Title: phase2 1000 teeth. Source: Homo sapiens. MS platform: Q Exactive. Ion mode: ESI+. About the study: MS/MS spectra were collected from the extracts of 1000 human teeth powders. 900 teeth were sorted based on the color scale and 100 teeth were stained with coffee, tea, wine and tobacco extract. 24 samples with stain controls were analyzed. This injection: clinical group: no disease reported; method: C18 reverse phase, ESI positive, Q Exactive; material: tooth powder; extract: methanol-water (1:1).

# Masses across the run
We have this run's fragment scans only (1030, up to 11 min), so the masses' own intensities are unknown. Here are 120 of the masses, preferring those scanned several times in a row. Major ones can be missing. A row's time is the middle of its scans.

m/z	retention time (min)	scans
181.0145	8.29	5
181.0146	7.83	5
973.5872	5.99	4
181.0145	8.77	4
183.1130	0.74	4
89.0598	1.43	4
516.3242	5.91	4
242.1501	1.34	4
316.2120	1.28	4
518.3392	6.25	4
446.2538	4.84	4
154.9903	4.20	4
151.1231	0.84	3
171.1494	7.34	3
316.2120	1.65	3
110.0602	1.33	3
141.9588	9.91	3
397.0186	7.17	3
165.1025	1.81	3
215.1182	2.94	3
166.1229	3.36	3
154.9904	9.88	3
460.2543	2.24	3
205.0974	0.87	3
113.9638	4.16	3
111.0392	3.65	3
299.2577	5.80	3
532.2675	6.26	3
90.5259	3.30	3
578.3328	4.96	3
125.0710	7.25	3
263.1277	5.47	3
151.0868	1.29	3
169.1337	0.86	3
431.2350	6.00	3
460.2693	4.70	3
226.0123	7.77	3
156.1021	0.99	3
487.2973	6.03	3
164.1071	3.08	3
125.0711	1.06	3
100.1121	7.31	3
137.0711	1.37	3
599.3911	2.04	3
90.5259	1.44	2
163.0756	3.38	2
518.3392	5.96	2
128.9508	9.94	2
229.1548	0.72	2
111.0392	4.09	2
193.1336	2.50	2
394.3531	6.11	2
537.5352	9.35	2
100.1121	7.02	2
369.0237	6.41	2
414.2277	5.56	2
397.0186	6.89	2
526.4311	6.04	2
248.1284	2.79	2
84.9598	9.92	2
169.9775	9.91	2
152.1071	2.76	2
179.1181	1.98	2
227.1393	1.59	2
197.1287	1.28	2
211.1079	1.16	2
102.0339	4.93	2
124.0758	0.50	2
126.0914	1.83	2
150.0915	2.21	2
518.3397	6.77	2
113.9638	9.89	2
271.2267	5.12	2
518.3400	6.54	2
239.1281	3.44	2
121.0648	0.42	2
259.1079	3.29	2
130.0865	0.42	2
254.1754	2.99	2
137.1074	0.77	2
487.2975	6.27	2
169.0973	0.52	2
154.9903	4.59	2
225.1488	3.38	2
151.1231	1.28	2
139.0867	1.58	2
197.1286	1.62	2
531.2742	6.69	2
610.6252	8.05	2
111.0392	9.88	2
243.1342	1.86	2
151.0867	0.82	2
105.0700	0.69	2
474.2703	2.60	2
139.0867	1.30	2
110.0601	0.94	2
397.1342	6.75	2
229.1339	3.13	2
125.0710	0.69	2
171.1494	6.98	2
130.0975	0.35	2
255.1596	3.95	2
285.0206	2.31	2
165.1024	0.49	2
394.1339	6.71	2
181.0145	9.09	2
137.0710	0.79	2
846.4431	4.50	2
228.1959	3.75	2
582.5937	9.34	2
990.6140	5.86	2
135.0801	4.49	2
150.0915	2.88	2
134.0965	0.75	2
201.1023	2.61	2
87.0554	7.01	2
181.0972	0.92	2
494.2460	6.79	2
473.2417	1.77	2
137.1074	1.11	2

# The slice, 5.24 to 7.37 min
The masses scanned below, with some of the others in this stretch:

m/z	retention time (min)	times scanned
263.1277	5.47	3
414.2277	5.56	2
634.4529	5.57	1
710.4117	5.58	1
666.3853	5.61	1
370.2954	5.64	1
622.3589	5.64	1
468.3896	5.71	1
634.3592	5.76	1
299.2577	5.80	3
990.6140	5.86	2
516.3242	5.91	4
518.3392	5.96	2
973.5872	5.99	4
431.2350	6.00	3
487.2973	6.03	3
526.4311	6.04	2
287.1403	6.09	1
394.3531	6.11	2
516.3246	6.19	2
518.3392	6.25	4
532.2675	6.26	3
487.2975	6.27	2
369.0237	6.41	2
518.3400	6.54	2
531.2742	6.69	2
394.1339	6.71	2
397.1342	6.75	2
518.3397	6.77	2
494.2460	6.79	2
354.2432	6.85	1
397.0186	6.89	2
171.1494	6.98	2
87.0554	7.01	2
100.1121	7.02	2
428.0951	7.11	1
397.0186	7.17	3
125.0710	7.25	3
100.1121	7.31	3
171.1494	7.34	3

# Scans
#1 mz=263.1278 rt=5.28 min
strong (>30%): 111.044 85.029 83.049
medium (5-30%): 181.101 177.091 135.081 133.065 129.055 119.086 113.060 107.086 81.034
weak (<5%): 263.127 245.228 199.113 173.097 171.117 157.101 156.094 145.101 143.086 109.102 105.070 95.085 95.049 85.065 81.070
Composition C15H19O4+; not identified further.
Peak formulas, by exact mass: 81.034 C5H5O+; 83.049 C5H7O+; 85.029 C4H5O2+; 107.086 C8H11+; 111.044 C6H7O2+; 113.060 C6H9O2+; 119.086 C9H11+; 129.055 C6H9O3+; 133.065 C9H9O+; 135.081 C9H11O+; 145.101 C11H13+; 157.101 C12H13+; 171.117 C13H15+; 177.091 C11H13O2+; 181.101 C14H13+; 263.127 C15H19O4+ precursor

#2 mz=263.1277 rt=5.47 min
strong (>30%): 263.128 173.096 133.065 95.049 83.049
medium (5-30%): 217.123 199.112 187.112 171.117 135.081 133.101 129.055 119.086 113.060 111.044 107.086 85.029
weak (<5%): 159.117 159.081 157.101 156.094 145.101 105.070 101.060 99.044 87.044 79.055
Composition C15H19O4+; not identified further.
Peak formulas, by exact mass: 83.049 C5H7O+; 85.029 C4H5O2+; 95.049 C6H7O+; 99.044 C5H7O2+; 107.086 C8H11+; 111.044 C6H7O2+; 113.060 C6H9O2+; 119.086 C9H11+; 129.055 C6H9O3+; 133.065 C9H9O+; 133.101 C10H13+; 135.081 C9H11O+; 157.101 C12H13+; 171.117 C13H15+; 173.096 C12H13O+; 187.112 C13H15O+; 199.112 C14H15O+; 217.123 C14H17O2+; 263.128 C15H19O4+ precursor

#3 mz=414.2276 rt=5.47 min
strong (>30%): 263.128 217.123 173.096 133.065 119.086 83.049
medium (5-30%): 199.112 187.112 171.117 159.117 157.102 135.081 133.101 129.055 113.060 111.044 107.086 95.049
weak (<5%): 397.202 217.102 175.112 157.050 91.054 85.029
Composition C24H32NO5+; not identified further.
Peak formulas, by exact mass: 83.049 C5H7O+; 95.049 C6H7O+; 107.086 C8H11+; 111.044 C6H7O2+; 113.060 C6H9O2+; 119.086 C9H11+; 129.055 C6H9O3+; 133.065 C9H9O+; 133.101 C10H13+; 135.081 C9H11O+; 157.102 C12H13+; 159.117 C12H15+; 171.117 C13H15+; 173.096 C12H13O+; 187.112 C13H15O+; 199.112 C14H15O+; 217.123 C14H17O2+; 263.128 C15H19O4+

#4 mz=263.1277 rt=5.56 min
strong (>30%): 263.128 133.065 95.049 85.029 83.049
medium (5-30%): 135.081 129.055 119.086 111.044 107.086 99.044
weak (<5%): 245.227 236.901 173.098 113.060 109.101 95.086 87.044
Composition C15H19O4+; not identified further.
Peak formulas, by exact mass: 83.049 C5H7O+; 85.029 C4H5O2+; 87.044 C4H7O2+; 95.049 C6H7O+; 99.044 C5H7O2+; 107.086 C8H11+; 111.044 C6H7O2+; 113.060 C6H9O2+; 119.086 C9H11+; 129.055 C6H9O3+; 133.065 C9H9O+; 135.081 C9H11O+; 263.128 C15H19O4+ precursor

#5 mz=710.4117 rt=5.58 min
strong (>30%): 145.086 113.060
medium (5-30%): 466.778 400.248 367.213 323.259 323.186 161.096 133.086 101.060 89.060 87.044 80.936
Ion C37H60NO12+, likely [M+NH4]+ of C37H56O12; structure open. Class: Benzene and substituted derivatives.
Peak formulas, by exact mass: 87.044 C4H7O2+; 89.060 C4H9O2+; 101.060 C5H9O2+; 113.060 C6H9O2+; 133.086 C6H13O3+; 145.086 C7H13O3+; 161.096 C11H13O+; 323.186 C18H27O5+; 323.259 C20H35O3+; 367.213 C20H31O6+; 400.248 C24H34NO4+

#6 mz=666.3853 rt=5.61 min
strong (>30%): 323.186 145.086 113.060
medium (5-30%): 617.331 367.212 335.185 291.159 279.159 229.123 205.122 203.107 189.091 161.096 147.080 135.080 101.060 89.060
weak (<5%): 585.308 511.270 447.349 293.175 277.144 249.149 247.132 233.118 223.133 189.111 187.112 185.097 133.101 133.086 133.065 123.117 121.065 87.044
Ion C35H56NO11+, likely [M+NH4]+ of C35H52O11; structure open.
Peak formulas, by exact mass: 89.060 C4H9O2+; 101.060 C5H9O2+; 113.060 C6H9O2+; 123.117 C9H15+; 133.086 C6H13O3+; 135.080 C9H11O+; 145.086 C7H13O3+; 147.080 C10H11O+; 161.096 C11H13O+; 189.091 C12H13O2+; 203.107 C13H15O2+; 205.122 C13H17O2+; 229.123 C15H17O2+; 279.159 C16H23O4+; 291.159 C17H23O4+; 323.186 C18H27O5+; 335.185 C19H27O5+; 367.212 C20H31O6+; 617.331 C34H49O10+

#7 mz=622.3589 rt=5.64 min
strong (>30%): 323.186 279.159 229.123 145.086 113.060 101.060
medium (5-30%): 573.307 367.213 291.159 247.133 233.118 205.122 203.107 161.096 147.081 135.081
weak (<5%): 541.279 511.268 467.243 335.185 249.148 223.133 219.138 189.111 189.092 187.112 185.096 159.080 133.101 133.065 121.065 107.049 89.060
Ion C33H52NO10+, likely [M+NH4]+ of C33H48O10; structure open.
Peak formulas, by exact mass: 101.060 C5H9O2+; 113.060 C6H9O2+; 135.081 C9H11O+; 145.086 C7H13O3+; 147.081 C10H11O+; 161.096 C11H13O+; 203.107 C13H15O2+; 205.122 C13H17O2+; 229.123 C15H17O2+; 233.118 C14H17O3+; 247.133 C15H19O3+; 279.159 C16H23O4+; 291.159 C17H23O4+; 323.186 C18H27O5+; 367.213 C20H31O6+; 573.307 C32H45O9+

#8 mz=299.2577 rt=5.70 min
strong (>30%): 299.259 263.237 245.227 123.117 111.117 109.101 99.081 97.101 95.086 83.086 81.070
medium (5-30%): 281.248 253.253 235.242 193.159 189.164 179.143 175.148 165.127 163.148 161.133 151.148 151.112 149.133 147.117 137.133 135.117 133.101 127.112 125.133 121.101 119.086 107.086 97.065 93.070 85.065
Composition C18H35O3+; not identified further.
Peak formulas, by exact mass: 81.070 C6H9+; 83.086 C6H11+; 85.065 C5H9O+; 93.070 C7H9+; 95.086 C7H11+; 97.065 C6H9O+; 97.101 C7H13+; 99.081 C6H11O+; 107.086 C8H11+; 109.101 C8H13+; 111.117 C8H15+; 119.086 C9H11+; 121.101 C9H13+; 123.117 C9H15+; 125.133 C9H17+; 127.112 C8H15O+; 133.101 C10H13+; 135.117 C10H15+; 137.133 C10H17+; 147.117 C11H15+; 149.133 C11H17+; 151.112 C10H15O+; 151.148 C11H19+; 161.133 C12H17+; 163.148 C12H19+; 235.242 C17H31+; 245.227 C18H29+; 253.253 C17H33O+; 263.237 C18H31O+; 281.248 C18H33O2+; 299.259 C18H35O3+ precursor

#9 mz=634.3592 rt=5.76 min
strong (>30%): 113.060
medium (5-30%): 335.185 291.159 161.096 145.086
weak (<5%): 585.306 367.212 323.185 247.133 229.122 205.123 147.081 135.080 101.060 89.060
Ion C34H52NO10+, likely [M+NH4]+ of C34H48O10; structure open. Class: Benzene and substituted derivatives.
Peak formulas, by exact mass: 101.060 C5H9O2+; 113.060 C6H9O2+; 135.080 C9H11O+; 145.086 C7H13O3+; 161.096 C11H13O+; 291.159 C17H23O4+; 323.185 C18H27O5+; 335.185 C19H27O5+

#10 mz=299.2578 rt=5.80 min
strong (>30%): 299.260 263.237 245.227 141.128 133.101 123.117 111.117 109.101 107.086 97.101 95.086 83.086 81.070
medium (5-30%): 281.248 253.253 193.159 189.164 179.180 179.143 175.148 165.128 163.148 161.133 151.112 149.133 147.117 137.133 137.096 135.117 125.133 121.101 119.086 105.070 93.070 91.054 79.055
Composition C18H35O3+; not identified further.
Peak formulas, by exact mass: 79.055 C6H7+; 81.070 C6H9+; 83.086 C6H11+; 91.054 C7H7+; 93.070 C7H9+; 95.086 C7H11+; 97.101 C7H13+; 105.070 C8H9+; 107.086 C8H11+; 109.101 C8H13+; 111.117 C8H15+; 119.086 C9H11+; 121.101 C9H13+; 123.117 C9H15+; 125.133 C9H17+; 133.101 C10H13+; 135.117 C10H15+; 137.096 C9H13O+; 137.133 C10H17+; 141.128 C9H17O+; 147.117 C11H15+; 149.133 C11H17+; 151.112 C10H15O+; 161.133 C12H17+; 163.148 C12H19+; 179.180 C13H23+; 245.227 C18H29+; 253.253 C17H33O+; 263.237 C18H31O+; 281.248 C18H33O2+; 299.260 C18H35O3+ precursor

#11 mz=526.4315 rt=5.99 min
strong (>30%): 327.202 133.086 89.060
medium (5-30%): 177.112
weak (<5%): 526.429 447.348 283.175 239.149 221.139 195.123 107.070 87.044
Ion C27H60NO8+, likely [M+NH4]+ of C27H56O8; structure open. Class: Organooxygen compounds.
Peak formulas, by exact mass: 283.175 C12H27O7+; 327.202 C14H31O8+; 526.429 C27H60NO8+ precursor
Ranked candidates for C27H56O8 [M+NH4]+: CCCCCCCCCCCCCOCCOCCOCCOCCOCCOCCOCCO 0.19; CCCCCCCCCCCC(C)OCCOCCOCCOCCOCCOCCOCCO (in silico) 0.10; something else 0.71

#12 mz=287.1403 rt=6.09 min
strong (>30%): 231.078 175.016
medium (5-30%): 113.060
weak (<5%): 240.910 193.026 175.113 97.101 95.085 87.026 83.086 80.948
Ion C14H24O4P+, likely [M+H]+ of C14H23O4P; structure open.
Peak formulas, by exact mass: 175.016 C6H8O4P+; 231.078 C10H16O4P+

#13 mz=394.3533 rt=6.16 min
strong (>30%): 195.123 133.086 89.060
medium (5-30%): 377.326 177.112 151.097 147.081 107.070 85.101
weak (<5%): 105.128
Ion C21H48NO5+, likely [M+NH4]+ of C21H44O5; structure open. Class: Organooxygen compounds.
Peak formulas, by exact mass: 85.101 C6H13+; 107.070 C4H11O3+; 151.097 C6H15O4+; 195.123 C8H19O5+; 377.326 C21H45O5+
Ranked candidates for C21H44O5 [M+NH4]+: 2-[2-[2-(2-tridecoxyethoxy)ethoxy]ethoxy]ethanol, CCCCCCCCCCCCCOCCOCCOCCOCCO 0.13; 2-[2-[2-(2-tridecan-7-yloxyethoxy)ethoxy]ethoxy]ethanol, CCCCCCC(CCCCCC)OCCOCCOCCOCCO 0.06; CCCCCCCCCCCC(C)OCCOCCOCCOCCO (in silico) 0.04; something else 0.77

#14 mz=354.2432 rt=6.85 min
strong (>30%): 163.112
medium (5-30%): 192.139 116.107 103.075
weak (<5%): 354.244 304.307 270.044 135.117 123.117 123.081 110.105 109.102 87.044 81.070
Ion C23H32NO2+, likely [M+H]+ of C23H31NO2; structure open.
Peak formulas, by exact mass: 103.075 C5H11O2+; 116.107 C6H14NO+; 163.112 C11H15O+; 192.139 C12H18NO+; 354.244 C23H32NO2+ precursor

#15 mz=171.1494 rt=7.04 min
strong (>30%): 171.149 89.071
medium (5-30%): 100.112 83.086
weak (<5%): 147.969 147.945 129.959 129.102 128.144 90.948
Ion C9H19N2O+, likely [M+H]+ of C9H18N2O; structure open.
Peak formulas, by exact mass: 83.086 C6H11+; 89.071 C3H9N2O+; 100.112 C6H14N+; 171.149 C9H19N2O+ precursor
Ranked candidates for C9H18N2O [M+H]+: 1-Cyclohexyl-3-ethylurea, CCNC(=O)NC1CCCCC1 0.24; 2-amino-N-cyclohexylpropanamide, CC(N)C(=O)NC1CCCCC1 0.07; something else 0.69

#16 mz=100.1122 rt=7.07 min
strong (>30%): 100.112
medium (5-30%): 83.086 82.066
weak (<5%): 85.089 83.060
Composition C6H14N+; not identified further.
Peak formulas, by exact mass: 83.086 C6H11+; 100.112 C6H14N+ precursor

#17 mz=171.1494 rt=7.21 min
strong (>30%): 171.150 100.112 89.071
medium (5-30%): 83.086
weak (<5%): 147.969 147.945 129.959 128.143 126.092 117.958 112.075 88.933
Ion C9H19N2O+, likely [M+H]+ of C9H18N2O; structure open.
Peak formulas, by exact mass: 83.086 C6H11+; 89.071 C3H9N2O+; 100.112 C6H14N+; 171.150 C9H19N2O+ precursor
Ranked candidates for C9H18N2O [M+H]+: 1-Cyclohexyl-3-ethylurea, CCNC(=O)NC1CCCCC1 0.24; 2-amino-N-cyclohexylpropanamide, CC(N)C(=O)NC1CCCCC1 0.07; something else 0.69

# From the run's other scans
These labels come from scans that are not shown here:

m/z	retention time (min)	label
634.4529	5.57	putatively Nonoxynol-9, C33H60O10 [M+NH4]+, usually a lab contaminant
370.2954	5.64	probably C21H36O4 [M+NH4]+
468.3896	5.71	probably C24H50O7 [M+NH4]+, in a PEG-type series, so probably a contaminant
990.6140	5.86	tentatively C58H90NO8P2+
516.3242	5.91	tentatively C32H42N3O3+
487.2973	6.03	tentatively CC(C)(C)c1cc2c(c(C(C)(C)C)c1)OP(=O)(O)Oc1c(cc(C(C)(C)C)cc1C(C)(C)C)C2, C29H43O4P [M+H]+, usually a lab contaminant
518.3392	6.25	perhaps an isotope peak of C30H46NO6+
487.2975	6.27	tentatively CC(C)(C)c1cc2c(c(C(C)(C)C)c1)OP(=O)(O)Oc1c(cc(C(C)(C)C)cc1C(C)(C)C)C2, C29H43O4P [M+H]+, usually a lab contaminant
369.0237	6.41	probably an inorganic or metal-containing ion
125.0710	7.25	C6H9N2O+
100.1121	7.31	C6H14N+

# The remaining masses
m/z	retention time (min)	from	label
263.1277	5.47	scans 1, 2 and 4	C15H19O4+
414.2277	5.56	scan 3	C24H32NO5+
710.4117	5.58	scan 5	probably C37H56O12 [M+NH4]+
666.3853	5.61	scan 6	probably C35H52O11 [M+NH4]+
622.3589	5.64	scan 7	probably C33H48O10 [M+NH4]+
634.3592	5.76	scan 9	probably C34H48O10 [M+NH4]+
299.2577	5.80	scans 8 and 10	C18H35O3+
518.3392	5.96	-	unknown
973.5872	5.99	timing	probably [2M+H]+ of the molecule that gives 487.2973 (C29H43O4P), usually a lab contaminant
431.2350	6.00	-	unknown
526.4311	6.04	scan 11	probably C27H56O8 [M+NH4]+, in a PEG-type series, so probably a contaminant
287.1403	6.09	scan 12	probably C14H23O4P [M+H]+
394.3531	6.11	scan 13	probably C21H44O5 [M+NH4]+, in a PEG-type series, so probably a contaminant
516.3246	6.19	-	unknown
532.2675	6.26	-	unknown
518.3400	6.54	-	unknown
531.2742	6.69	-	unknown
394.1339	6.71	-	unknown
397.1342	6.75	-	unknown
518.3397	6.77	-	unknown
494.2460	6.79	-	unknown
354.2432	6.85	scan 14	probably C23H31NO2 [M+H]+
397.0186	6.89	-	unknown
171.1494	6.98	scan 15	probably C9H18N2O [M+H]+
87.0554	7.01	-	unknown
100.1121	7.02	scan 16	C6H14N+
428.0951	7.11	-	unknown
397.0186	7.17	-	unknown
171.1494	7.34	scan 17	probably C9H18N2O [M+H]+

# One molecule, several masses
- At 6.03 min, 2 masses probably come from one molecule, tentatively CC(C)(C)c1cc2c(c(C(C)(C)C)c1)OP(=O)(O)Oc1c(cc(C(C)(C)C)cc1C(C)(C)C)C2 (C29H43O4P), usually a lab contaminant: 487.2973 [M+H]+ and 973.5872 [2M+H]+.